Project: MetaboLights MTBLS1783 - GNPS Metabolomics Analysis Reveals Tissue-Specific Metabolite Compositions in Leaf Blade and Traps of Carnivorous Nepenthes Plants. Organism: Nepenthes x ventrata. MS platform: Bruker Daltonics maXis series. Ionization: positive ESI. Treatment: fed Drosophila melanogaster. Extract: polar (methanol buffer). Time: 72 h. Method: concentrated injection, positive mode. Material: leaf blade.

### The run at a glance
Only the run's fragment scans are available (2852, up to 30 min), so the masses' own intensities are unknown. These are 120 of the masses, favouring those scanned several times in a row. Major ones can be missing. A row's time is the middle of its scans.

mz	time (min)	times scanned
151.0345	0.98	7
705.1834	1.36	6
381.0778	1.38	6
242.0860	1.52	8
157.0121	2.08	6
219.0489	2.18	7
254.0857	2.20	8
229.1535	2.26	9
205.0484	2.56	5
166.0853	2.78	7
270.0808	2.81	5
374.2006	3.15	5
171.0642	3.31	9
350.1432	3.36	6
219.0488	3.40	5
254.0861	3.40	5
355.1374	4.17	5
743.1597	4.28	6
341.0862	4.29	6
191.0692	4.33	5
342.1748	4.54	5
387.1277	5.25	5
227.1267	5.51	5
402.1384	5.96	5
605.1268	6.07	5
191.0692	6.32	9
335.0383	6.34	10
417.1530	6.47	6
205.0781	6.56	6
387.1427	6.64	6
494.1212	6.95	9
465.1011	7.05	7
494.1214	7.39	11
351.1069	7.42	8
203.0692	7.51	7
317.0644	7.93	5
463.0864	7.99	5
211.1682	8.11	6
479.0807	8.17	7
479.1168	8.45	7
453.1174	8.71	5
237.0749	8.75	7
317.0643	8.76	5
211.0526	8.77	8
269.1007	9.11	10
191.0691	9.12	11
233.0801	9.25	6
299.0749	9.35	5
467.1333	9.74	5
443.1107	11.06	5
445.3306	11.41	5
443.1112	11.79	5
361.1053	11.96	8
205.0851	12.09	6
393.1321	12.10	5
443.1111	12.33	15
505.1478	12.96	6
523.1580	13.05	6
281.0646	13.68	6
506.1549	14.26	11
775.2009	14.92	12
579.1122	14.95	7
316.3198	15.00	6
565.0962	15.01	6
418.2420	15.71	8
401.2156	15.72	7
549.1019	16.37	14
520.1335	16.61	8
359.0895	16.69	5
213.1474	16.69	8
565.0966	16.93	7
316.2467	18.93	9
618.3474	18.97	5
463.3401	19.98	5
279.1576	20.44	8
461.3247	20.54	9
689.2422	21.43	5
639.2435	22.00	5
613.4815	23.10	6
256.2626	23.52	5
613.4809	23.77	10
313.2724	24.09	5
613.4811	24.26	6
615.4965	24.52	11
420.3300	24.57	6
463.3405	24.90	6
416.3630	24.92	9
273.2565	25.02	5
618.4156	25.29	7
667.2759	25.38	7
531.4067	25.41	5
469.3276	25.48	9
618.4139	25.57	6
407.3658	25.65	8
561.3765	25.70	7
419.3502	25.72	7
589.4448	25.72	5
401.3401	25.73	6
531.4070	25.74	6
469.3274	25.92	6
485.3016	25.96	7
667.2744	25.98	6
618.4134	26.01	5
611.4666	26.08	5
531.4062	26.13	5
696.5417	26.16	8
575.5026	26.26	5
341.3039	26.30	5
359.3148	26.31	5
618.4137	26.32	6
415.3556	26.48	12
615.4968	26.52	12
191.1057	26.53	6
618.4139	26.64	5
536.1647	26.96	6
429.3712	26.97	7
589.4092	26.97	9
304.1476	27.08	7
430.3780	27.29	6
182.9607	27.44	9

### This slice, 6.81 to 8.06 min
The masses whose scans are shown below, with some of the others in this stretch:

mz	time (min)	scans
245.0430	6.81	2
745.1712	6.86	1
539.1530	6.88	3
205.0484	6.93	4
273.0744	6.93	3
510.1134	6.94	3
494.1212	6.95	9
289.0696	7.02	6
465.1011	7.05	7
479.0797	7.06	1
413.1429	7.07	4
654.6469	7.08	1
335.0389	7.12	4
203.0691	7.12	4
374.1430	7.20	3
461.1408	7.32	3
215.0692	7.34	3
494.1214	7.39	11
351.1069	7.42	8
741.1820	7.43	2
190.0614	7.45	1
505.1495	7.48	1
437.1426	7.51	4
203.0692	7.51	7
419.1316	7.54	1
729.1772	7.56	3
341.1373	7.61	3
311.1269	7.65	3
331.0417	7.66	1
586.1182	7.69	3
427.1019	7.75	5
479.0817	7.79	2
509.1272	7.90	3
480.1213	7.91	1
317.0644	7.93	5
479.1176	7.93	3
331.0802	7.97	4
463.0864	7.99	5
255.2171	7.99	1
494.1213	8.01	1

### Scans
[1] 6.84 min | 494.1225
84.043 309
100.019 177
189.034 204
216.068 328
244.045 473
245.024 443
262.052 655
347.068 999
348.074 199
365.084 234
Likely formula C21H23N3O9S ([M+H]+, ion C21H24N3O9S+).
Annotated peaks:
84.043 = C4H6NO+
189.034 = C2H9N2O8+
216.068 = C9H14NO3S+
244.045 = C9H10NO7+
262.052 = C13H12NO3S+
348.074 = C13H18NO8S+
Candidates for C21H23N3O9S [M+H]+, with the chance of each:
CC1=C(SCC(NC(=O)CCC(N)C(=O)O)C(=O)NCC(=O)O)C(=O)c2c(O)cccc2C1=O (50%)
other (50%)

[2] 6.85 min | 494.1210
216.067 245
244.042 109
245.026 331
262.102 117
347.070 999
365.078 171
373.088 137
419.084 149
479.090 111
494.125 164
Likely formula C21H23N3O9S ([M+H]+, ion C21H24N3O9S+). A better scan would help confirm this.
Annotated peaks:
216.067 = C15H8N2+•
245.026 = C13H9O3S+
262.102 = C9H16N3O6+
347.070 = C16H15N2O5S+
365.078 = C16H17N2O6S+
373.088 = C17H15N3O7+•
494.125 = precursor
Candidates for C21H23N3O9S [M+H]+, with the chance of each:
CC1=C(SCC(NC(=O)CCC(N)C(=O)O)C(=O)NCC(=O)O)C(=O)c2c(O)cccc2C1=O (36%)
other (64%)

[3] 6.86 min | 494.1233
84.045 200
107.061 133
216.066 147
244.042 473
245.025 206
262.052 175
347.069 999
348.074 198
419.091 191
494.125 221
Likely formula C21H23N3O9S ([M+H]+, ion C21H24N3O9S+). A better scan would help confirm this.
Annotated peaks:
84.045 = C4H6NO+
107.061 = C6H7N2+
262.052 = C13H12NO3S+
347.069 = C16H15N2O5S+
419.091 = C19H19N2O7S+ loss of C2H5NO2
494.125 = precursor
Candidates for C21H23N3O9S [M+H]+, with the chance of each:
CC1=C(SCC(NC(=O)CCC(N)C(=O)O)C(=O)NCC(=O)O)C(=O)c2c(O)cccc2C1=O (36%)
other (64%)

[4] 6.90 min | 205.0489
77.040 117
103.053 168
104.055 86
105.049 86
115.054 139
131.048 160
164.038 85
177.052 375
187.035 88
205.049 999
Likely formula C11H8O4 ([M+H]+, ion C11H9O4+).

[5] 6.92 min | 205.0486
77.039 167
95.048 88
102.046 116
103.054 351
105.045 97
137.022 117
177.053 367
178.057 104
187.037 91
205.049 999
Composition C11H9O4+; not identified further.
Annotated peaks:
77.039 = C6H5+
102.046 = C8H6+•
103.054 = C8H7+
177.053 = C10H9O3+ loss of CO
205.049 = precursor

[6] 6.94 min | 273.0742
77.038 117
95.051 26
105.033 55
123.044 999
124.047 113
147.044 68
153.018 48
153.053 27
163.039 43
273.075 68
Composition C15H13O5+; not identified further.
Annotated peaks:
77.038 = C6H5+
105.033 = C7H5O+
123.044 = C7H7O2+
147.044 = C9H7O2+
153.018 = C7H5O4+
163.039 = C9H7O3+
273.075 = precursor

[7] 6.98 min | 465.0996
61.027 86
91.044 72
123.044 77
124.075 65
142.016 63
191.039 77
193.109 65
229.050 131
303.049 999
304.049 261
Composition C21H21O12+; not identified further.
Annotated peaks:
61.027 = C2H5O2+
123.044 = C7H7O2+
229.050 = C13H9O4+
303.049 = C15H11O7+

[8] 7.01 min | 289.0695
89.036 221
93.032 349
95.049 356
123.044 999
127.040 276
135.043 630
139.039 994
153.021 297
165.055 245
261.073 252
Composition C15H13O6+; not identified further. Possibly formed in the source.
Annotated peaks:
93.032 = C6H5O+
95.049 = C6H7O+
123.044 = C7H7O2+
135.043 = C8H7O2+
139.039 = C7H7O3+
165.055 = C9H9O3+

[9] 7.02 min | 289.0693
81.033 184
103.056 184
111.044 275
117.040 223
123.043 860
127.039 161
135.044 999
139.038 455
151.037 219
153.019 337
Composition C15H13O6+; not identified further. Possibly formed in the source.
Annotated peaks:
81.033 = C5H5O+
111.044 = C6H7O2+
123.043 = C7H7O2+
127.039 = C6H7O3+
135.044 = C8H7O2+
139.038 = C7H7O3+
153.019 = C7H5O4+

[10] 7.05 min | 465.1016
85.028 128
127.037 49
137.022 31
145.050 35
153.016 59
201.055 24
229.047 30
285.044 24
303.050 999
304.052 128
[M+H]+ of Hyperoside (C21H20O12); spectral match. O=c1c(OC2OC(CO)C(O)C(O)C2O)c(-c2ccc(O)c(O)c2)oc2cc(O)cc(O)c12 The isomer Isoquercitroside (O=c1c(OC2OC(C(O)CO)C(O)C2O)c(-c2ccc(O)c(O)c2)oc2cc(O)cc(O)c12) fits about as well.
Annotated peaks:
85.028 = C4H5O2+
201.055 = C12H9O3+
285.044 = C8H13O11+
303.050 = C15H11O7+

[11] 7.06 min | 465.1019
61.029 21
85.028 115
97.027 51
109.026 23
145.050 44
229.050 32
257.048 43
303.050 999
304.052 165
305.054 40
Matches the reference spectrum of Hyperoside. Formula C21H20O12, ion [M+H]+, structure c1c(O)cc(O)c2c(=O)c(OC3OC(CO)C(O)C(O)C3O)c(-c3ccc(O)c(O)c3)oc12. Ambiguous: Isoquercitroside (O=c1c(OC2OC(C(O)CO)C(O)C2O)c(-c2ccc(O)c(O)c2)oc2cc(O)cc(O)c12) fits too.
Annotated peaks:
85.028 = C4H5O2+
229.050 = C13H9O4+
303.050 = C15H11O7+

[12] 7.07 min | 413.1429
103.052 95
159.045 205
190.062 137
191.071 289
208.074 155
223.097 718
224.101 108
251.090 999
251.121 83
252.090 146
Likely formula C19H24O10 ([M+H]+, ion C19H25O10+).
Annotated peaks:
190.062 = C11H10O3+•
208.074 = C11H12O4+•
223.097 = C12H15O4+
251.090 = C13H15O5+

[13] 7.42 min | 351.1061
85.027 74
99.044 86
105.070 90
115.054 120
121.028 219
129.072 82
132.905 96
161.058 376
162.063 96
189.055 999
Likely formula C17H18O8 ([M+H]+, ion C17H19O8+). A better scan would help confirm this.
Annotated peaks:
99.044 = C5H7O2+
105.070 = C8H9+
115.054 = C9H7+
121.028 = C7H5O2+
189.055 = C11H9O3+

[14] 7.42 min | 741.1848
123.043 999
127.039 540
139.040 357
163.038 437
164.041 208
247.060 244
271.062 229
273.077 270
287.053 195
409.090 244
Best ion formula, uncertain: C32H37O20+.
Annotated peaks:
123.043 = C7H7O2+
127.039 = C6H7O3+
139.040 = C7H7O3+
163.038 = C9H7O3+
247.060 = C13H11O5+
273.077 = C15H13O5+
287.053 = C15H11O6+
409.090 = C22H17O8+

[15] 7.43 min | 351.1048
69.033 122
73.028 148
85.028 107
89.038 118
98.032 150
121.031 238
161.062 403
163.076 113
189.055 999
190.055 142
Best ion formula, uncertain: C17H19O8+. A better scan would help confirm this.
Annotated peaks:
69.033 = C4H5O+
73.028 = C3H5O2+
85.028 = C4H5O2+
89.038 = C7H5+
163.076 = C10H11O2+
189.055 = C11H9O3+

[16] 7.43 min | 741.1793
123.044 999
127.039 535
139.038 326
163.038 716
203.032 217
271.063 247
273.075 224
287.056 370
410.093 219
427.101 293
[M+H]+ of C39H32O15, probably cinchonain IIa, O=C1CC(c2ccc(O)c(O)c2)c2c(cc(O)c3c2OC(c2ccc(O)c(O)c2)C(O)C3c2c(O)cc(O)c3c2OC(c2ccc(O)c(O)c2)C(O)C3)O1.
Annotated peaks:
123.044 = C7H7O2+
127.039 = C6H7O3+
139.038 = C7H7O3+
163.038 = C9H7O3+
273.075 = C15H13O5+
287.056 = C15H11O6+
427.101 = C22H19O9+
Candidates for C39H32O15 [M+H]+, with the chance of each:
cinchonain IIa, O=C1CC(c2ccc(O)c(O)c2)c2c(cc(O)c3c2OC(c2ccc(O)c(O)c2)C(O)C3c2c(O)cc(O)c3c2OC(c2ccc(O)c(O)c2)C(O)C3)O1 (72%)
other (28%)

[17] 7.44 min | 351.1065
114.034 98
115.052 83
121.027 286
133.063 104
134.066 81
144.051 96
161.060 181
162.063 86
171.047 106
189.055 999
Best ion formula, uncertain: C17H19O8+. A better scan would help confirm this.
Annotated peaks:
161.060 = C10H9O2+
189.055 = C11H9O3+

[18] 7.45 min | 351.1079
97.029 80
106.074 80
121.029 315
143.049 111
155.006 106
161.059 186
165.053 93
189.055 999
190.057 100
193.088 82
Best ion formula, uncertain: C17H19O8+. A better scan would help confirm this.
Annotated peaks:
121.029 = C7H5O2+
143.049 = C10H7O+
161.059 = C10H9O2+
165.053 = C9H9O3+
189.055 = C11H9O3+

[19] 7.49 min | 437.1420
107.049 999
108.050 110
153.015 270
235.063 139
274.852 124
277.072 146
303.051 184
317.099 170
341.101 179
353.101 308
[M+H]+ of C21H24O10; a weak lead is Nothofagin, O=C(CCc1ccc(O)cc1)c1c(O)cc(O)c(C2OC(CO)C(O)C(O)C2O)c1O or something close to it.
Annotated peaks:
107.049 = C7H7O+
277.072 = C14H13O6+
303.051 = C15H11O7+
341.101 = C19H17O6+
353.101 = C20H17O6+
Candidates for C21H24O10 [M+H]+, with the chance of each:
Nothofagin, O=C(CCc1ccc(O)cc1)c1c(O)cc(O)c(C2OC(CO)C(O)C(O)C2O)c1O (19%)
Phloridzin, O=C(CCc1ccc(O)cc1)c1c(O)cc(O)cc1OC1OC(CO)C(O)C(O)C1O (7%)
other (74%)

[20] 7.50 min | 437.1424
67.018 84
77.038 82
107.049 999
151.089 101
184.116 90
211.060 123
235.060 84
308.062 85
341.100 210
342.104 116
Likely formula C21H24O10 ([M+H]+, ion C21H25O10+).
Annotated peaks:
67.018 = C4H3O+
77.038 = C6H5+
107.049 = C7H7O+
211.060 = C10H11O5+
235.060 = C12H11O5+
341.100 = C19H17O6+
Candidates for C21H24O10 [M+H]+, with the chance of each:
Phloridzin, O=C(CCc1ccc(O)cc1)c1c(O)cc(O)cc1OC1OC(CO)C(O)C(O)C1O (25%)
Nothofagin, O=C(CCc1ccc(O)cc1)c1c(O)cc(O)c(C2OC(CO)C(O)C(O)C2O)c1O (13%)
O=C(CCc1ccc(O)cc1)c1c(O)cc(O)cc1OOC1COC(CO)C(O)C1O (6%)
O=C(CCc1ccc(O)cc1)c1c(O)cc(O)cc1OC1OC(O)C(O)C(CO)C1O (3%)
other (53%)

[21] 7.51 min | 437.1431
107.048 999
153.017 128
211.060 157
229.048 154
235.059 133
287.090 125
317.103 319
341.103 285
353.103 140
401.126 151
Tentatively Nothofagin, O=C(CCc1ccc(O)cc1)c1c(O)cc(O)c(C2OC(CO)C(O)C(O)C2O)c1O (C21H24O10, [M+H]+).
Annotated peaks:
107.048 = C7H7O+
153.017 = C7H5O4+
211.060 = C10H11O5+
229.048 = C13H9O4+
235.059 = C12H11O5+
287.090 = C16H15O5+
317.103 = C17H17O6+
341.103 = C19H17O6+
353.103 = C20H17O6+
Candidates for C21H24O10 [M+H]+, with the chance of each:
Nothofagin, O=C(CCc1ccc(O)cc1)c1c(O)cc(O)c(C2OC(CO)C(O)C(O)C2O)c1O (61%)
Phloridzin, O=C(CCc1ccc(O)cc1)c1c(O)cc(O)cc1OC1OC(CO)C(O)C(O)C1O (4%)
other (35%)

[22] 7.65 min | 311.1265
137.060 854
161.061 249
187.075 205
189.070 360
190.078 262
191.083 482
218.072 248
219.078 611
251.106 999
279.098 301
Composition C19H19O4+; not identified further.
Annotated peaks:
137.060 = C8H9O2+
187.075 = C12H11O2+
189.070 = C15H9+
190.078 = C15H10+•
218.072 = C16H10O+•
251.106 = C17H15O2+ loss of C2H4O2

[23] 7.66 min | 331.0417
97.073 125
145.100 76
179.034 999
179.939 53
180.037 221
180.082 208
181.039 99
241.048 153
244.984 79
Likely formula C16H10O8 ([M+H]+, ion C16H11O8+). A better scan would help confirm this.
Annotated peaks:
179.034 = C9H7O4+
241.048 = C14H9O4+ loss of C2H2O4

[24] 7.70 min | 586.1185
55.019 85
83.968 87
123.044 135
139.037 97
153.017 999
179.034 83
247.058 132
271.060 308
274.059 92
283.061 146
Best ion formula, uncertain: C24H28NO14S+. A better scan would help confirm this.
Annotated peaks:
55.019 = C3H3O+
123.044 = C7H7O2+
153.017 = C7H5O4+
179.034 = C9H7O4+
247.058 = C17H11S+
271.060 = C15H11O5+
274.059 = C7H16NO8S+

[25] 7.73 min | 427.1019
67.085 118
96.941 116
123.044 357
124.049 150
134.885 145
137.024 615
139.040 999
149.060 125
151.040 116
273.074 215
Fragments with one fitting formula: 139.040 C7H7O3+, 123.044 C7H7O2+. No formula scored well. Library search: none.

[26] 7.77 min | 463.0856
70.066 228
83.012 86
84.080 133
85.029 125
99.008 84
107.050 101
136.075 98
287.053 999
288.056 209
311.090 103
Fragments with one fitting formula: 107.050 C7H7O+, 99.008 C4H3O3+, 85.029 C4H5O2+, 84.080 C5H10N+, 83.012 C4H3O2+, 70.066 C4H8N+. No formula scored well. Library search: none.

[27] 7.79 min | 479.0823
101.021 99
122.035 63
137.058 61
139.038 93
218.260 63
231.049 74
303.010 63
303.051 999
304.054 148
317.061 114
Likely formula C21H18O13 ([M+H]+, ion C21H19O13+). A better scan would help confirm this.
Annotated peaks:
139.038 = C7H7O3+
231.049 = C9H11O7+
303.051 = C15H11O7+
Candidates for C21H18O13 [M+H]+, with the chance of each:
Quercetin-3-O-glucuronide, O=C(O)C1OC(Oc2c(-c3ccc(O)c(O)c3)oc3cc(O)cc(O)c3c2=O)C(O)C(O)C1O (23%)
other (77%)

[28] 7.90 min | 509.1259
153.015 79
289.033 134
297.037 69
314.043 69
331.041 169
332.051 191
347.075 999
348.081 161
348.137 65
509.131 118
Likely formula C23H24O13 ([M+H]+, ion C23H25O13+).
Annotated peaks:
289.033 = C14H9O7+
297.037 = C16H9O6+
332.051 = C16H12O8+•
347.075 = C17H15O8+
509.131 = precursor

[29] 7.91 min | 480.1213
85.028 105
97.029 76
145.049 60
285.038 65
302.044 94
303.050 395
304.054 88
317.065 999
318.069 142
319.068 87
Best ion formula, uncertain: C22H23O12+. The selected precursor is its M+1 isotope peak.

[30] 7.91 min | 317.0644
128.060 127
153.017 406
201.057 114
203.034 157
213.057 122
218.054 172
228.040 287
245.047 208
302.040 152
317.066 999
Composition C16H13O7+; not identified further.

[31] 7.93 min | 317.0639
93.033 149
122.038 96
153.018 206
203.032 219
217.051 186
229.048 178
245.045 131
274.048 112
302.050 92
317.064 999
Composition C16H13O7+; not identified further. A better scan would help confirm this.

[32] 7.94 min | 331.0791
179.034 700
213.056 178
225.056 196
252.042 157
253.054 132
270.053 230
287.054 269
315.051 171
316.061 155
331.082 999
Composition C17H15O7+; not identified further.

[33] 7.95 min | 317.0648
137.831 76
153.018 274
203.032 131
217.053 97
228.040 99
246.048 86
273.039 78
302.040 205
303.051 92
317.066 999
Composition C16H13O7+; not identified further.

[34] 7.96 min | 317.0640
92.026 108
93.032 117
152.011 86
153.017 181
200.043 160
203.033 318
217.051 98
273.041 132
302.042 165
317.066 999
Composition C16H13O7+; not identified further. A better scan would help confirm this.

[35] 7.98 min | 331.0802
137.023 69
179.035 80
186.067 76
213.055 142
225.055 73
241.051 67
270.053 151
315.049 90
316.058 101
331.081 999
Composition C17H15O7+; not identified further.
Annotated peaks:
137.023 = C7H5O3+
186.067 = C12H10O2+•
213.055 = C13H9O3+
225.055 = C14H9O3+
270.053 = C15H10O5+•
315.049 = C16H11O7+ loss of CH4
316.058 = C16H12O7+•
331.081 = precursor

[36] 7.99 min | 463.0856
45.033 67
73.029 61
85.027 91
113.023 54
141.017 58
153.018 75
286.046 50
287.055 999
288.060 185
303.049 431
[M+H]+ of C21H18O12; a weak lead is Kaempferol 3-glucuronide, O=C(O)C1OC(Oc2c(-c3ccc(O)cc3)oc3cc(O)cc(O)c3c2=O)C(O)C(O)C1O or something close to it. Likely class: Flavonoids.
Annotated peaks:
45.033 = C2H5O+
73.029 = C3H5O2+
85.027 = C4H5O2+
113.023 = C5H5O3+
153.018 = C7H5O4+
287.055 = C15H11O6+
303.049 = C15H11O7+
Candidates for C21H18O12 [M+H]+, with the chance of each:
Kaempferol 3-glucuronide, O=C(O)C1OC(Oc2c(-c3ccc(O)cc3)oc3cc(O)cc(O)c3c2=O)C(O)C(O)C1O (18%)
O=CC(O)C(O)C(O)C(O)C(=O)Oc1c(-c2ccc(O)cc2)oc2cc(O)cc(O)c2c1=O (6%)
other (76%)

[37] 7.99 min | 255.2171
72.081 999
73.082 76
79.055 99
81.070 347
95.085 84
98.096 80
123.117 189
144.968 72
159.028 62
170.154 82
Fragments with one fitting formula: 170.154 C10H20NO+, 98.096 C6H12N+, 72.081 C4H10N+. Ranked ion formulas (unconfirmed): C13H27N4O+ 0.45. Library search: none.

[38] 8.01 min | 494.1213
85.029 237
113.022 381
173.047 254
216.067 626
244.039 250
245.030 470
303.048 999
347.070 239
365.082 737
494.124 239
[M+H]+ of C21H23N3O9S; a weak lead is CC1=C(SCC(NC(=O)CCC(N)C(=O)O)C(=O)NCC(=O)O)C(=O)c2c(O)cccc2C1=O or something close to it.
Annotated peaks:
85.029 = C4H5O2+
113.022 = C5H5O3+
173.047 = C10H7NO2+•
216.067 = C15H8N2+•
347.070 = C16H15N2O5S+
494.124 = precursor
Candidates for C21H23N3O9S [M+H]+, with the chance of each:
CC1=C(SCC(NC(=O)CCC(N)C(=O)O)C(=O)NCC(=O)O)C(=O)c2c(O)cccc2C1=O (33%)
other (67%)

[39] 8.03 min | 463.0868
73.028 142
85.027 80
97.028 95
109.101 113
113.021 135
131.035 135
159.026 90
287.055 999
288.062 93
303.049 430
Likely formula C21H18O12 ([M+H]+, ion C21H19O12+). A better scan would help confirm this.
Annotated peaks:
73.028 = C3H5O2+
97.028 = C5H5O2+
287.055 = C15H11O6+
303.049 = C15H11O7+
Candidates for C21H18O12 [M+H]+, with the chance of each:
Scutellarein-7-glucuronide, O=C(O)C1OC(Oc2cc3oc(-c4ccc(O)cc4)cc(=O)c3c(O)c2O)C(O)C(O)C1O (9%)
Kaempferol 3-glucuronide, O=C(O)C1OC(Oc2c(-c3ccc(O)cc3)oc3cc(O)cc(O)c3c2=O)C(O)C(O)C1O (3%)
other (88%)

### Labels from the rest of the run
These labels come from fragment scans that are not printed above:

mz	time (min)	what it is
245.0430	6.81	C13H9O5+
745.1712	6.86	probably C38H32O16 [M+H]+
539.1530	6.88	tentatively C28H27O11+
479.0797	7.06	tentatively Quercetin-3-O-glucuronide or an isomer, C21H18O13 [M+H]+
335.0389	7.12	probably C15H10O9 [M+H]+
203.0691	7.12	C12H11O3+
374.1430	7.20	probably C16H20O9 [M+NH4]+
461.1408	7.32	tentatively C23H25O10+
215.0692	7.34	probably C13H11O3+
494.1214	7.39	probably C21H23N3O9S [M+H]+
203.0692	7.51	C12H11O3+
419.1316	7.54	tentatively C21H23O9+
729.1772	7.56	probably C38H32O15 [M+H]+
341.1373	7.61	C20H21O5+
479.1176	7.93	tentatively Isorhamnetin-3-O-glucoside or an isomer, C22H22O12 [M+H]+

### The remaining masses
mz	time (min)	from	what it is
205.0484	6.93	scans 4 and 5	probably C11H8O4 [M+H]+
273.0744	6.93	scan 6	C15H13O5+
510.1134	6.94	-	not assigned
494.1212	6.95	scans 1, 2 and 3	probably C21H23N3O9S [M+H]+
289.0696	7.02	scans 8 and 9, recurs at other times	C15H13O6+ (perhaps background, or a peak's tail)
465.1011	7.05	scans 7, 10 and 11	putatively Hyperoside or an isomer, C21H20O12 [M+H]+
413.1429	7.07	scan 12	probably C19H24O10 [M+H]+
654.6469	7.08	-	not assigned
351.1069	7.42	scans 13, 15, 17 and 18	probably C17H18O8 [M+H]+
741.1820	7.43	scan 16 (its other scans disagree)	likely cinchonain IIa, C39H32O15 [M+H]+
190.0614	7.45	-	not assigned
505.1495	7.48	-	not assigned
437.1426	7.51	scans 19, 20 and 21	tentatively Nothofagin or an isomer, C21H24O10 [M+H]+
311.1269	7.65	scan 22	C19H19O4+
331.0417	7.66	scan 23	probably C16H10O8 [M+H]+
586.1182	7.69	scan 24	tentatively C24H28NO14S+
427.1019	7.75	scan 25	not assigned
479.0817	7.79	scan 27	probably C21H18O13 [M+H]+
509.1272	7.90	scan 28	probably C23H24O13 [M+H]+
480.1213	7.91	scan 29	perhaps an isotope peak of C22H23O12+
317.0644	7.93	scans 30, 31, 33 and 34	probably C16H13O7+
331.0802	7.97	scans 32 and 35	probably C17H15O7+
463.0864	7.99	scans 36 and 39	tentatively Kaempferol 3-glucuronide or an isomer, C21H18O12 [M+H]+
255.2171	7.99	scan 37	not assigned
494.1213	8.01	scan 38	tentatively CC1=C(SCC(NC(=O)CCC(N)C(=O)O)C(=O)NCC(=O)O)C(=O)c2c(O)cccc2C1=O or an isomer, C21H23N3O9S [M+H]+